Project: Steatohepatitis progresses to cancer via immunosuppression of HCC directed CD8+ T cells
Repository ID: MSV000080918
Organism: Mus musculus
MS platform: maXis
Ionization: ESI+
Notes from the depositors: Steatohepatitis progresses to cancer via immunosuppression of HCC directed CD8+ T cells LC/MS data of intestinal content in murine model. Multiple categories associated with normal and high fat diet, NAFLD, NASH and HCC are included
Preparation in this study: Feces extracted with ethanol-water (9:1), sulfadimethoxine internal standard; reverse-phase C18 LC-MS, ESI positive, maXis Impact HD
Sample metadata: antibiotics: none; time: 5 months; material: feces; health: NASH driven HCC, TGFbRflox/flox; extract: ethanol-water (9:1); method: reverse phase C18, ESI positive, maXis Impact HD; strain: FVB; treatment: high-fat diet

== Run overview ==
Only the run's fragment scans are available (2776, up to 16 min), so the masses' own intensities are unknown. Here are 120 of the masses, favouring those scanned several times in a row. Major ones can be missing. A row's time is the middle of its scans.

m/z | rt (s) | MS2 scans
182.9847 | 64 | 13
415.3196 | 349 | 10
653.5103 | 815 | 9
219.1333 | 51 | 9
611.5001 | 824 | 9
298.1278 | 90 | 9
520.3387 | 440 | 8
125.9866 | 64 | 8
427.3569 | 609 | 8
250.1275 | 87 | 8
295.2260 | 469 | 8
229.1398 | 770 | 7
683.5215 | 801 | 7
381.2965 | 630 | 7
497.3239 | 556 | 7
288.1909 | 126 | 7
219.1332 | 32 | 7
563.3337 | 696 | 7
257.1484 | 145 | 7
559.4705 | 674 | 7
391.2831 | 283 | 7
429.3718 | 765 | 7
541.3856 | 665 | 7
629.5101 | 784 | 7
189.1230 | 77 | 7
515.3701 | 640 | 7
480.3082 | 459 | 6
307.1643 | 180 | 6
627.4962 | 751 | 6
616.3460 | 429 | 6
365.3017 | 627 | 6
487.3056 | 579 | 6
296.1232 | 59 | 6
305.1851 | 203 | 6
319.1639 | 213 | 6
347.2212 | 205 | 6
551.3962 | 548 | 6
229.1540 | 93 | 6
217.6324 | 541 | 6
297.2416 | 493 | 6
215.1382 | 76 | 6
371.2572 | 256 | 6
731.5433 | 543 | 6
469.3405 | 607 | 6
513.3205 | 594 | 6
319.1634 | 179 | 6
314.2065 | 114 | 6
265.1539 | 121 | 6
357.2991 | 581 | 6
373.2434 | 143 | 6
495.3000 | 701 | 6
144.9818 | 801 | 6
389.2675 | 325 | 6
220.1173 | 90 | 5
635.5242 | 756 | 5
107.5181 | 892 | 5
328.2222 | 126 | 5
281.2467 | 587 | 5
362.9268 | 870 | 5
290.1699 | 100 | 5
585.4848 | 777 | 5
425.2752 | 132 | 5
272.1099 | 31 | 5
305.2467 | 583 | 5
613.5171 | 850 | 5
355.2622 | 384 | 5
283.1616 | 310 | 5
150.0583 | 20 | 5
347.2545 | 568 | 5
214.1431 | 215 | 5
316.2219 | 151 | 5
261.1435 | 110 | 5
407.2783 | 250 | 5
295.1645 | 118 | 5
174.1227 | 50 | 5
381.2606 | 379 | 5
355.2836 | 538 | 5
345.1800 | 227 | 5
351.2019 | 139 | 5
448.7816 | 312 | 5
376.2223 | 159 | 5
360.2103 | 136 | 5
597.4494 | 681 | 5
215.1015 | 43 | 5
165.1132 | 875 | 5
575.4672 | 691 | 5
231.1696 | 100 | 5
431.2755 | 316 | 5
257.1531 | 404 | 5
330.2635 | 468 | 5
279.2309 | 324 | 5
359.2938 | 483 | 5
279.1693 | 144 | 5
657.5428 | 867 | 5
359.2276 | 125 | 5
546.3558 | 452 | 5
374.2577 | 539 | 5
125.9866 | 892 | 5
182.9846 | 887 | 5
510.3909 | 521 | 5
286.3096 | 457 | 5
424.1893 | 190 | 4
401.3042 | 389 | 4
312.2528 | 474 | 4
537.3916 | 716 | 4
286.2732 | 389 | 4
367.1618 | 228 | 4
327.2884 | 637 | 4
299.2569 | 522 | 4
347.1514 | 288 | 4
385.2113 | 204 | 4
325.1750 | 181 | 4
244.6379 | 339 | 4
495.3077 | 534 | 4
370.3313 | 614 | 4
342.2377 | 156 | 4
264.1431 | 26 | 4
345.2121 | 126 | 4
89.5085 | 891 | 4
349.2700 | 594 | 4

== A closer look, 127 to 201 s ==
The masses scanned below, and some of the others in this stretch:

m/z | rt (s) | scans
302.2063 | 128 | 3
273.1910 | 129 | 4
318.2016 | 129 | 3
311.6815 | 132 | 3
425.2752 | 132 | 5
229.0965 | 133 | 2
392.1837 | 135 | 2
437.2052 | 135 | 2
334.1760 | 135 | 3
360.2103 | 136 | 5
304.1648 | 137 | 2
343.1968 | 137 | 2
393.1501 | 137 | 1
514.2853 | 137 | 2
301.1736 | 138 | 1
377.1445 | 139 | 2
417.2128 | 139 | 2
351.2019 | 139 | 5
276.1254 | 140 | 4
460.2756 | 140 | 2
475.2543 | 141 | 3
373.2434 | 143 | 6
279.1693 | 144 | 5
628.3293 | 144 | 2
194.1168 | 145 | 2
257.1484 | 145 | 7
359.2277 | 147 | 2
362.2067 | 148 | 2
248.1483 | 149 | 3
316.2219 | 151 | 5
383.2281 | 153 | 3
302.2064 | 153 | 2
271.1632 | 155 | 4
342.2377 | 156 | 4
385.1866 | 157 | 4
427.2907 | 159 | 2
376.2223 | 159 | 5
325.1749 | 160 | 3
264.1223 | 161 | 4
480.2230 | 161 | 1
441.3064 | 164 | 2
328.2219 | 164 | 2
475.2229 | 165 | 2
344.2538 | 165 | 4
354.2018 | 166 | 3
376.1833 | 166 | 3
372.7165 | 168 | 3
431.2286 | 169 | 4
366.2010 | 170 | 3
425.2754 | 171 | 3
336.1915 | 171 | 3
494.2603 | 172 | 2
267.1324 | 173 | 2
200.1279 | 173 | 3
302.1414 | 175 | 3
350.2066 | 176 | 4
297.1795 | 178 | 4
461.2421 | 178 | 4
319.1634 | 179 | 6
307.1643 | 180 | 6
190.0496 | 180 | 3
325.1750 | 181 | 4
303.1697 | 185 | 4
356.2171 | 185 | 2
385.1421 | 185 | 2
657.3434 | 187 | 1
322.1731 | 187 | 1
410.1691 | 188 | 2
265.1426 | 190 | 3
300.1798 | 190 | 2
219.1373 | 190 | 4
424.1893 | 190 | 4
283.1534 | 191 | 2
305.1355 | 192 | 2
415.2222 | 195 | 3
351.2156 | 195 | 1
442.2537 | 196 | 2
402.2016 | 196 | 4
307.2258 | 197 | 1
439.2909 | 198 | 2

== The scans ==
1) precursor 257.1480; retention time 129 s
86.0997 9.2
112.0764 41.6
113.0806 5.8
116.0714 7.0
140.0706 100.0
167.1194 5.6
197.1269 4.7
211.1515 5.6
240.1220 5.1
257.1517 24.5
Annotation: Ion formula C12H21N2O4+; adduct and structure open. A better scan would help confirm this.
Peak assignments: 257.1517 C12H21N2O4+ precursor; 240.1220 C12H18NO4+ loss of NH3; 140.0706 C7H10NO2+; 116.0714 C5H10NO2+; 112.0764 C6H10NO+

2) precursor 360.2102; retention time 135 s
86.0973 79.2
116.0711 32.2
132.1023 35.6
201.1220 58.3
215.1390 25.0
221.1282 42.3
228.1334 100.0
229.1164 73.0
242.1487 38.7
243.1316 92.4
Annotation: Small ions: 132.1023 C6H14NO2+, 116.0711 C5H10NO2+.

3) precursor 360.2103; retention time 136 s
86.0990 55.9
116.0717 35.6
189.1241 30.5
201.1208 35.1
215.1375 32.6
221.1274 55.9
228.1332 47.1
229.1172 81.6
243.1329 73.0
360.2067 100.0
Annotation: Not annotated.

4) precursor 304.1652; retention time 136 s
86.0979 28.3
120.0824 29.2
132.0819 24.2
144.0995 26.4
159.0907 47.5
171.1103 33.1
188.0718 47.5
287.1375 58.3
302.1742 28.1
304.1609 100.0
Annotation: Small ions: 159.0907 C10H11N2+. Commonly read as 159.0907 (tryptophan immonium), though other structures fit.

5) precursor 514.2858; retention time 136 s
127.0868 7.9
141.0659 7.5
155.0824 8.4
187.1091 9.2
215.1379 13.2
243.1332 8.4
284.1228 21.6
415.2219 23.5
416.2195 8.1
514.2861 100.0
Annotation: C23H40N5O8+; most likely C23H39N5O8 as [M+H]+. No structure assigned. A better scan would help confirm this.
Peak assignments: 514.2861 C23H40N5O8+ precursor; 416.2195 C22H30N3O5+; 415.2219 C21H29N5O4+•; 284.1228 C12H18N3O5+; 243.1332 C11H19N2O4+; 215.1379 C10H19N2O3+; 141.0659 C6H9N2O2+; 127.0868 C6H11N2O+

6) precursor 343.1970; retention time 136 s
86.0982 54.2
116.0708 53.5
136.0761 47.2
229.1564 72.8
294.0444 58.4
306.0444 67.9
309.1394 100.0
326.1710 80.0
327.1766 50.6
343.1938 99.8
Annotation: Mass differences fit NH3 to 326.1710. Small ions: 136.0761 C8H10NO+, 116.0708 C5H10NO2+. Commonly read as 136.0761 (tyrosine immonium), though other structures fit.

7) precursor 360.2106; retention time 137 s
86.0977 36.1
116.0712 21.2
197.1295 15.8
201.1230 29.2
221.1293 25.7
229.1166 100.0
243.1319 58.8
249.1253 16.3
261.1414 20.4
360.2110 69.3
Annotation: Ion formula C16H30N3O6+; adduct and structure open. A better scan would help confirm this.

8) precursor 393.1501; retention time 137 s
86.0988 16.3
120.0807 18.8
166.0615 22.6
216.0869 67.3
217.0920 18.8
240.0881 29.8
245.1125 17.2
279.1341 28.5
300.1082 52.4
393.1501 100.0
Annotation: Ion formula probably C16H21N6O6+. A better scan would help confirm this.
Structure candidates for C16H20N6O6 [M+H]+, most likely first: COC(=O)NC(C(=O)OC)C(O)Cc1c(C)nc2n(C)c3nc[nH]c3c(=O)n12 0.24; something else 0.76
Peak assignments: 393.1501 C16H21N6O6+ precursor; 300.1082 C14H14N5O3+ loss of C2H7NO3; 245.1125 C10H17N2O5+; 240.0881 C12H10N5O+; 166.0615 C7H8N3O2+; 120.0807 C8H10N+

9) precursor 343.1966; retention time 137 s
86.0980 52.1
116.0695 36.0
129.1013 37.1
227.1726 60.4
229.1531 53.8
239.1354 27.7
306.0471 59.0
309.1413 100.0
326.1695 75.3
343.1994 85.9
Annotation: Mass differences fit NH3 to 326.1695.

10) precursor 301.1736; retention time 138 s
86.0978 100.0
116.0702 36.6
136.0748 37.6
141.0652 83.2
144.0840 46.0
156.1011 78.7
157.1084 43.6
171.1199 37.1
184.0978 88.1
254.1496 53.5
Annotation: Small ions: 141.0652 C6H9N2O2+, 116.0702 C5H10NO2+.

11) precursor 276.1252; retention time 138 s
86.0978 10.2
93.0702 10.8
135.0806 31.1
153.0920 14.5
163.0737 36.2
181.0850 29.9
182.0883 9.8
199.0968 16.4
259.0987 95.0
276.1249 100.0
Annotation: Ion formula C12H22NO4S+; adduct and structure open. A better scan would help confirm this.
Peak assignments: 276.1249 C12H22NO4S+ precursor; 259.0987 C12H19O4S+ loss of NH3; 199.0968 C10H15O4+ loss of C2H7NS; 181.0850 C10H13O3+; 135.0806 C9H11O+; 93.0702 C7H9+

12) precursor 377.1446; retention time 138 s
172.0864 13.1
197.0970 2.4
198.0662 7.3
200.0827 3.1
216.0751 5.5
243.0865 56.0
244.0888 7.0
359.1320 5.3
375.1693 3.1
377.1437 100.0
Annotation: Tentatively Riboflavin, Cc1cc2nc3c(=O)[nH]c(=O)nc-3n(CC(O)C(O)C(O)CO)c2cc1C (C17H20N4O6, [M+H]+). Class: Pteridines and derivatives. A better scan would help confirm this.
Structure candidates for C17H20N4O6 [M+H]+, most likely first: Riboflavin, Cc1cc2nc3c(=O)[nH]c(=O)nc-3n(CC(O)C(O)C(O)CO)c2cc1C 0.56; Cc1cc2nc(-c3nnco3)c(=O)n(CC(O)C(O)C(O)CO)c2cc1C 0.08; Cc1cc2nc3[nH]c(=O)n(CC(O)C(O)C(O)CO)c(=O)c3nc2cc1C 0.07; Cc1cccc2c1nc1c(=O)n(C)c(=O)nc-1n2CC(O)C(O)C(O)CO 0.05; Cc1cc2nc3c(=O)[nH]c(=O)[nH]c3nc2cc1CCC(O)C(O)C(O)CO 0.04; something else 0.20
Peak assignments: 377.1437 C17H21N4O6+ precursor; 198.0662 C11H8N3O+; 172.0864 C10H10N3+

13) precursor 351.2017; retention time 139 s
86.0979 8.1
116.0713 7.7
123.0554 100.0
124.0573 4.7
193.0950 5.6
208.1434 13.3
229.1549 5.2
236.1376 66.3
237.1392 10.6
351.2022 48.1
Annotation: C17H27N4O4+; most likely C17H26N4O4 as [M+H]+. No structure assigned. A better scan would help confirm this.
Peak assignments: 351.2022 C17H27N4O4+ precursor; 229.1549 C11H21N2O3+; 208.1434 C11H18N3O+; 123.0554 C6H7N2O+; 116.0713 C5H10NO2+

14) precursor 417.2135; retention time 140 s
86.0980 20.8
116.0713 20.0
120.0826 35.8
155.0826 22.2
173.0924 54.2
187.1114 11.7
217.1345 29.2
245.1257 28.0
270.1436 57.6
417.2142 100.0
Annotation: Ion formula probably C21H29N4O5+. A better scan would help confirm this.
Structure candidates for C21H28N4O5 [M+H]+, most likely first: NC(Cc1ccccc1)C(=O)N1CCCC1C(=O)NCC(=O)N1CCCC1C(=O)O 0.16; O=C(O)CNC(=O)C1CCCN1C(=O)C(Cc1ccccc1)NC(=O)C1CCCN1 0.07; something else 0.77
Peak assignments: 417.2142 C21H29N4O5+ precursor; 270.1436 C12H20N3O4+; 187.1114 C13H15O+; 173.0924 C7H13N2O3+; 116.0713 C5H10NO2+

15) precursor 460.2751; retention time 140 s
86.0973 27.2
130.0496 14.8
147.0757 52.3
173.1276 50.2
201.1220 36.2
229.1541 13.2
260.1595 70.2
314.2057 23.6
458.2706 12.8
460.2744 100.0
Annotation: C20H38N5O7+; most likely C20H37N5O7 as [M+H]+. No structure assigned.
Peak assignments: 460.2744 C20H38N5O7+ precursor; 314.2057 C15H28N3O4+; 260.1595 C11H22N3O4+; 229.1541 C11H21N2O3+; 173.1276 C8H17N2O2+; 147.0757 C5H11N2O3+; 130.0496 C5H8NO3+; 86.0973 C5H12N+

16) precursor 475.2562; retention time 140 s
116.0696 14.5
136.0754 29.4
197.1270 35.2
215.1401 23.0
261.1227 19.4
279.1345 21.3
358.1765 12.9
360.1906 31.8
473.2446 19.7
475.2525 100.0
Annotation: Small ions: 136.0754 C8H10NO+. Commonly read as 136.0754 (tyrosine immonium), though other structures fit.

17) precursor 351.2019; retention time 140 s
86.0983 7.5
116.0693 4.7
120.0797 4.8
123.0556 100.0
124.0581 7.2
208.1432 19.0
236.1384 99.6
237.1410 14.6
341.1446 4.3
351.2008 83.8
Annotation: Ion formula probably C17H27N4O4+.
Peak assignments: 351.2008 C17H27N4O4+ precursor; 236.1384 C12H18N3O2+; 208.1432 C11H18N3O+; 123.0556 C6H7N2O+; 120.0797 C8H10N+

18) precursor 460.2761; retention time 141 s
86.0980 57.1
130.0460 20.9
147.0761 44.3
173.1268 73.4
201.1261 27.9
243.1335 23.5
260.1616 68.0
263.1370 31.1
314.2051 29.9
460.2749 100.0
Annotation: C20H38N5O7+; most likely C20H37N5O7 as [M+H]+. No structure assigned. A better scan would help confirm this.
Peak assignments: 460.2749 C20H38N5O7+ precursor; 243.1335 C11H19N2O4+; 147.0761 C5H11N2O3+

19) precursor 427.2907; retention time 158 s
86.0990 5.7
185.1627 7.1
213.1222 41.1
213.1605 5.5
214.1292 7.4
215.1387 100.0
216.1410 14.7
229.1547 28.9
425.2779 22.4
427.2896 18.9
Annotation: C21H39N4O5+; most likely C21H38N4O5 as [M+H]+. No structure assigned. Class: Polypeptides.
Structure candidates for C21H38N4O5 [M+H]+, most likely first: CC(C)CC(NC(=O)C(N)C(C)C)C(=O)N1CCCC1C(=O)NC(C(=O)O)C(C)C 0.08; CCC(C)C(NC(=O)C(N)C(C)C)C(=O)N1CCCC1C(=O)NC(C(=O)O)C(C)C (in silico) 0.05; CC(C)CC(N)C(=O)NC(C(=O)N1CCCC1C(=O)NC(C(=O)O)C(C)C)C(C)C (in silico) 0.04; CCC(C)C(N)C(=O)NC(C(=O)N1CCCC1C(=O)NC(C(=O)O)C(C)C)C(C)C (in silico) 0.03; something else 0.80
Peak assignments: 427.2896 C21H39N4O5+ precursor; 229.1547 C11H21N2O3+; 215.1387 C10H19N2O3+; 213.1605 C11H21N2O2+; 213.1222 C10H17N2O3+

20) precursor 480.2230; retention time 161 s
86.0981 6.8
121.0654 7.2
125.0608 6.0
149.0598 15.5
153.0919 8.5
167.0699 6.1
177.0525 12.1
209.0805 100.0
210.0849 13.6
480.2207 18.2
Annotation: Small ions: 121.0654 C8H9O+.

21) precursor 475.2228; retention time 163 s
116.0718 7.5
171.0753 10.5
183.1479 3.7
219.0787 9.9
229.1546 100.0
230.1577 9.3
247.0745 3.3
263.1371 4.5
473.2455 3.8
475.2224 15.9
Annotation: C20H35N4O7S+; most likely C20H34N4O7S as [M+H]+. No structure assigned.
Structure candidates for C20H34N4O7S [M+H]+, most likely first: CCC(C)C(NC(=O)C1CCCN1C(=O)C(CCSC)NC(=O)C(N)CC(=O)O)C(=O)O (in silico) 0.12; CSCCC(NC(=O)C(N)CC(=O)O)C(=O)N1CCCC1C(=O)NC(CC(C)C)C(=O)O (in silico) 0.04; something else 0.84
Peak assignments: 475.2224 C20H35N4O7S+ precursor; 229.1546 C11H21N2O3+; 171.0753 C7H11N2O3+

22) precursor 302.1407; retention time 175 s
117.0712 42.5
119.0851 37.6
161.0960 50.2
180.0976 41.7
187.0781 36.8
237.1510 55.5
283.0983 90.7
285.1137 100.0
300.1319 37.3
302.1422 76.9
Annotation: Mass differences fit NH3 to 285.1137. Small ions: 119.0851 C9H11+.

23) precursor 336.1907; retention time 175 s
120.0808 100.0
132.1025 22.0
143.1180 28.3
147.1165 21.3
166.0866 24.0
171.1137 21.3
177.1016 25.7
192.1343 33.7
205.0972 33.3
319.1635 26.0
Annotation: Ion formula C17H26N3O4+; adduct and structure open.
Peak assignments: 319.1635 C17H23N2O4+ loss of NH3; 205.0972 C11H13N2O2+; 192.1343 C7H18N3O3+; 177.1016 C10H13N2O+; 166.0866 C9H12NO2+; 147.1165 C11H15+; 143.1180 C7H15N2O+; 132.1025 C6H14NO2+; 120.0808 C8H10N+

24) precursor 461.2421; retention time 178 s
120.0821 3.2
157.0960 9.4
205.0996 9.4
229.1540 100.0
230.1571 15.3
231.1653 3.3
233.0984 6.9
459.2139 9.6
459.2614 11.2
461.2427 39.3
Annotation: C20H37N4O6S+; most likely C20H36N4O6S as [M+H]+. No structure assigned. Class: Carboxylic acids and derivatives.
Structure candidates for C20H36N4O6S [M+H]+, most likely first: CCC(C)C(NC(=O)C1CCCN1C(=O)C(CCSC)NC(=O)C(N)C(C)O)C(=O)O (in silico) 0.13; CSCCC(NC(=O)C(N)C(C)O)C(=O)N1CCCC1C(=O)NC(CC(C)C)C(=O)O (in silico) 0.06; something else 0.81
Peak assignments: 461.2427 C20H37N4O6S+ precursor; 233.0984 C14H17OS+; 229.1540 C11H21N2O3+; 205.0996 C8H17N2O2S+; 157.0960 C7H13N2O2+

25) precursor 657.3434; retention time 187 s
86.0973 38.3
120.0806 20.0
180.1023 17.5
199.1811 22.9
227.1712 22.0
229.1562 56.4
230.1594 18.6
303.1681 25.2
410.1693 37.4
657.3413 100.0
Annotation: Small ions: 120.0806 C8H10N+. Commonly read as 120.0806 (phenylalanine immonium), though other structures fit.

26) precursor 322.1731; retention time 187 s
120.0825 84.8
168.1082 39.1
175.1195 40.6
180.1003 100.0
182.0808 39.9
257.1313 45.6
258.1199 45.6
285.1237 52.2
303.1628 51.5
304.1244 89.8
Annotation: No annotation.

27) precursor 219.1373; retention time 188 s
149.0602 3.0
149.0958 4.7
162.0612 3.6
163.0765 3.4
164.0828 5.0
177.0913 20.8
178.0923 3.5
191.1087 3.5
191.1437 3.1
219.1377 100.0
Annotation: Ion formula C14H19O2+; adduct and structure open.
Structure candidates for C14H18O2 [M+H]+, most likely first: 2,2,7,7-tetramethyl-3,6-dihydrofuro[3,2-g][1]benzofuran, CC1(C)Cc2ccc3c(c2O1)OC(C)(C)C3 0.31; 1,2,3,4,5,6,7,8-octahydrophenanthrene-9,10-diol, Oc1c(O)c2c(c3c1CCCC3)CCCC2 0.04; something else 0.65
Peak assignments: 219.1377 C14H19O2+ precursor; 191.1437 C13H19O+ loss of CO; 177.0913 C11H13O2+ loss of C3H6; 164.0828 C10H12O2+•; 149.0958 C10H13O+ loss of C4H6O; 149.0602 C9H9O2+ loss of C5H10

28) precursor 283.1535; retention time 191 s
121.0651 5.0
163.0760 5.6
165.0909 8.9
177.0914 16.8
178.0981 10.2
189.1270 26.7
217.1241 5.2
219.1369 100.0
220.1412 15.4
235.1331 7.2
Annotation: Ion formula C15H23O5+; adduct and structure open.
Peak assignments: 235.1331 C14H19O3+ loss of CH4O2; 219.1369 C14H19O2+ loss of CH2O2 + H2O; 189.1270 C13H17O+ loss of C2H6O4; 178.0981 C11H14O2+•; 177.0914 C11H13O2+; 165.0909 C10H13O2+; 163.0760 C10H11O2+; 121.0651 C8H9O+

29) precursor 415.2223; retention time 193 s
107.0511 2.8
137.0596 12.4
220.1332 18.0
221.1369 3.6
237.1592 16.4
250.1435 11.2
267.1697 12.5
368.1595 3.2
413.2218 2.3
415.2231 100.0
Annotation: C23H31N2O5+; most likely C23H30N2O5 as [M+H]+. No structure assigned. Class: Phenols.
Structure candidates for C23H30N2O5 [M+H]+, most likely first: COc1cc(CCC(=O)NCCCCNC(=O)CCc2ccc(O)cc2)ccc1O (in silico) 0.20; something else 0.80
Peak assignments: 415.2231 C23H31N2O5+ precursor; 267.1697 C14H23N2O3+; 250.1435 C14H20NO3+; 237.1592 C13H21N2O2+; 220.1332 C13H18NO2+; 137.0596 C8H9O2+

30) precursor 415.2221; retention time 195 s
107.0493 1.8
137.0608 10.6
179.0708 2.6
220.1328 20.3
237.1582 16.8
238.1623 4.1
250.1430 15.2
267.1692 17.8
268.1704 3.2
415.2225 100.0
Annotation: C23H31N2O5+; most likely C23H30N2O5 as [M+H]+. No structure assigned. Class: Phenols.
Structure candidates for C23H30N2O5 [M+H]+, most likely first: COc1cc(CCC(=O)NCCCCNC(=O)CCc2ccc(O)cc2)ccc1O (in silico) 0.20; something else 0.80
Peak assignments: 415.2225 C23H31N2O5+ precursor; 267.1692 C14H23N2O3+; 250.1430 C14H20NO3+; 220.1328 C13H18NO2+; 179.0708 C10H11O3+; 107.0493 C7H7O+

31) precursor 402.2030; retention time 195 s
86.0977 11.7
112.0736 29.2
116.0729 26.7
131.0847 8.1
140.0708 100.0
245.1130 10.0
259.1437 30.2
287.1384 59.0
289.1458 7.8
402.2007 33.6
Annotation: C21H28N3O5+; most likely C21H27N3O5 as [M+H]+. No structure assigned. Class: Polypeptides.
Structure candidates for C21H27N3O5 [M+H]+, most likely first: CC(=O)N1CCCC1C(=O)NC(Cc1ccccc1)C(=O)N1CCCC1C(=O)O (in silico) 0.23; something else 0.77
Peak assignments: 402.2007 C21H28N3O5+ precursor; 287.1384 C16H19N2O3+; 259.1437 C15H19N2O2+; 245.1130 C10H17N2O5+; 140.0708 C7H10NO2+; 131.0847 C10H11+

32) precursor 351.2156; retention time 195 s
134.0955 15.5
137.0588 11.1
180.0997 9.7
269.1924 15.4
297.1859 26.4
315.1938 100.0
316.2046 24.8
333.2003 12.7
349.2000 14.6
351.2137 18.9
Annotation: C20H31O5+; most likely C20H30O5 as [M+H]+. No structure assigned.
Peak assignments: 351.2137 C20H31O5+ precursor; 315.1938 C20H27O3+ loss of 2 H2O; 297.1859 C20H25O2+ loss of 3 H2O; 137.0588 C8H9O2+

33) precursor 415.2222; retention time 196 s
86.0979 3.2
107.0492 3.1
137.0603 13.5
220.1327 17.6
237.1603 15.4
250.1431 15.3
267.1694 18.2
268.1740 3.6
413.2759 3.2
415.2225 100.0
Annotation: C23H31N2O5+; most likely C23H30N2O5 as [M+H]+. No structure assigned. Class: Phenols.
Structure candidates for C23H30N2O5 [M+H]+, most likely first: COc1cc(CCC(=O)NCCCCNC(=O)CCc2ccc(O)cc2)ccc1O (in silico) 0.20; something else 0.80
Peak assignments: 415.2225 C23H31N2O5+ precursor; 267.1694 C14H23N2O3+; 250.1431 C14H20NO3+; 237.1603 C13H21N2O2+; 220.1327 C13H18NO2+; 137.0603 C8H9O2+; 107.0492 C7H7O+

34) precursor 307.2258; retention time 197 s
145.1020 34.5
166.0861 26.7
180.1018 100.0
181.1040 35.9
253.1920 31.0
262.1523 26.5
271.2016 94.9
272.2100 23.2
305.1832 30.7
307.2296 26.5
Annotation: Not annotated.

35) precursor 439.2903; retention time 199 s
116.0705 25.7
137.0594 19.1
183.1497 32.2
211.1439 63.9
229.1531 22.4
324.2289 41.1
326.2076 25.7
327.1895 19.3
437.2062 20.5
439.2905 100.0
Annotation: C22H39N4O5+; most likely C22H38N4O5 as [M+H]+. No structure assigned. Class: Polypeptides. A better scan would help confirm this.
Structure candidates for C22H38N4O5 [M+H]+, most likely first: CCC(C)C(N)C(=O)N1CCCC1C(=O)NC(CC(C)C)C(=O)N1CCCC1C(=O)O (in silico) 0.04; CC(C)CC(N)C(=O)N1CCCC1C(=O)NC(CC(C)C)C(=O)N1CCCC1C(=O)O (in silico) 0.04; CCC(C)C(NC(=O)C1CCCN1C(=O)C(N)CC(C)C)C(=O)N1CCCC1C(=O)O (in silico) 0.03; something else 0.89
Peak assignments: 439.2905 C22H39N4O5+ precursor; 327.1895 C16H27N2O5+; 326.2076 C16H28N3O4+; 211.1439 C11H19N2O2+; 183.1497 C10H19N2O+; 137.0594 C8H9O2+; 116.0705 C5H10NO2+

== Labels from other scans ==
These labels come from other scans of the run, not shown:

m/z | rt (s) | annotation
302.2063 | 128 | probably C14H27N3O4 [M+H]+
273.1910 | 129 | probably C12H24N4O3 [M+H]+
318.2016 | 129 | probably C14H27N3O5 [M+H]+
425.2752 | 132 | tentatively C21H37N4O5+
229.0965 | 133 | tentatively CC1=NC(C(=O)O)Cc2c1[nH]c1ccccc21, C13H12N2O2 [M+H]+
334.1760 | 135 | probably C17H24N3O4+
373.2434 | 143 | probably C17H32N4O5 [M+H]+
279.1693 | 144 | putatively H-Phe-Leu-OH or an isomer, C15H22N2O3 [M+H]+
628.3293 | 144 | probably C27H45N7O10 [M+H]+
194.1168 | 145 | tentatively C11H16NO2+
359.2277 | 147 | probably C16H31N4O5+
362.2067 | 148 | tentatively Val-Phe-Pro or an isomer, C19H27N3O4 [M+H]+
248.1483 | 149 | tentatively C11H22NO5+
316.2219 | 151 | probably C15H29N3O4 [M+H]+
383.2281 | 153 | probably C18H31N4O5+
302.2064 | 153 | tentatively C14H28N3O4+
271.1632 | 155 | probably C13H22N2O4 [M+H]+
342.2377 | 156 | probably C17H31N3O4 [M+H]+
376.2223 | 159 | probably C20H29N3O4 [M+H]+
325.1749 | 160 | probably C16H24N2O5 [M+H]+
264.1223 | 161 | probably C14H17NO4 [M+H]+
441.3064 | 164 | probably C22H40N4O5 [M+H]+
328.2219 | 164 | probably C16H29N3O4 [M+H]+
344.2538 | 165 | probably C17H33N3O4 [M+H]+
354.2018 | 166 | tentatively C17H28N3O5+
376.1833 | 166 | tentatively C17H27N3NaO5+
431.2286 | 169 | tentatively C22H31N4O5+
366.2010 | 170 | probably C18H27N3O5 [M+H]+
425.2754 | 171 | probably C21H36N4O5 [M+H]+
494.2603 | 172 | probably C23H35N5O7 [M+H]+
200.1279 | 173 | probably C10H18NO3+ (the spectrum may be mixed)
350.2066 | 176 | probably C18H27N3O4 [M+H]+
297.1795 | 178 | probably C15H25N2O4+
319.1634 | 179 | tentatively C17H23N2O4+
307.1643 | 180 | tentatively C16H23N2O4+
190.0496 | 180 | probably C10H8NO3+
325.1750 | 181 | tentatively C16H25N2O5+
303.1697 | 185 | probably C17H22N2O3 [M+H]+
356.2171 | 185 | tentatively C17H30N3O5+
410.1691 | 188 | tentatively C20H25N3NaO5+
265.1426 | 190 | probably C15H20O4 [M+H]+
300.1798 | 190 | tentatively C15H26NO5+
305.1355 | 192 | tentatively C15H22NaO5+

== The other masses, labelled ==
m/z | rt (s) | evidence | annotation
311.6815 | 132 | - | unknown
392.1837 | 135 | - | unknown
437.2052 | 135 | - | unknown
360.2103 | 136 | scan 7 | probably C16H30N3O6+
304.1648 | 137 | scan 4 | unknown
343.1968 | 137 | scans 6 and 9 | unknown
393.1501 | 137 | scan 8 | tentatively C16H21N6O6+
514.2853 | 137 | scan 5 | probably C23H39N5O8 [M+H]+
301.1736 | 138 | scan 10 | unknown
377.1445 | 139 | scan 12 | tentatively Riboflavin, C17H20N4O6 [M+H]+
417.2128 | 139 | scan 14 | tentatively C21H29N4O5+
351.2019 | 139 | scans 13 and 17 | probably C17H26N4O4 [M+H]+
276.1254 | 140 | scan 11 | probably C12H22NO4S+
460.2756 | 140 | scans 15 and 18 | probably C20H37N5O7 [M+H]+
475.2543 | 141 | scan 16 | unknown
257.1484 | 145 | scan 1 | probably C12H21N2O4+
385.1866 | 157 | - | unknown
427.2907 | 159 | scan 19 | probably C21H38N4O5 [M+H]+
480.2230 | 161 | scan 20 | unknown
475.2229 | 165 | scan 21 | probably C20H34N4O7S [M+H]+
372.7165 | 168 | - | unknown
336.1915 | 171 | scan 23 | C17H26N3O4+
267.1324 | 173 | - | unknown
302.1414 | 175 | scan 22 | unknown
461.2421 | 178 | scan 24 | probably C20H36N4O6S [M+H]+
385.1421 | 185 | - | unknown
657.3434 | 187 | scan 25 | unknown
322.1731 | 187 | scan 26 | unknown
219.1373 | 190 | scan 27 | C14H19O2+
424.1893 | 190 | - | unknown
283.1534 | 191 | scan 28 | C15H23O5+
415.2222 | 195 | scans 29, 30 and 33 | probably C23H30N2O5 [M+H]+
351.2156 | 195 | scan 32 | probably C20H30O5 [M+H]+
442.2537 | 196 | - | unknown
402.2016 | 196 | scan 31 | probably C21H27N3O5 [M+H]+
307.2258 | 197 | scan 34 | unknown
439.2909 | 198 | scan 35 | probably C22H38N4O5 [M+H]+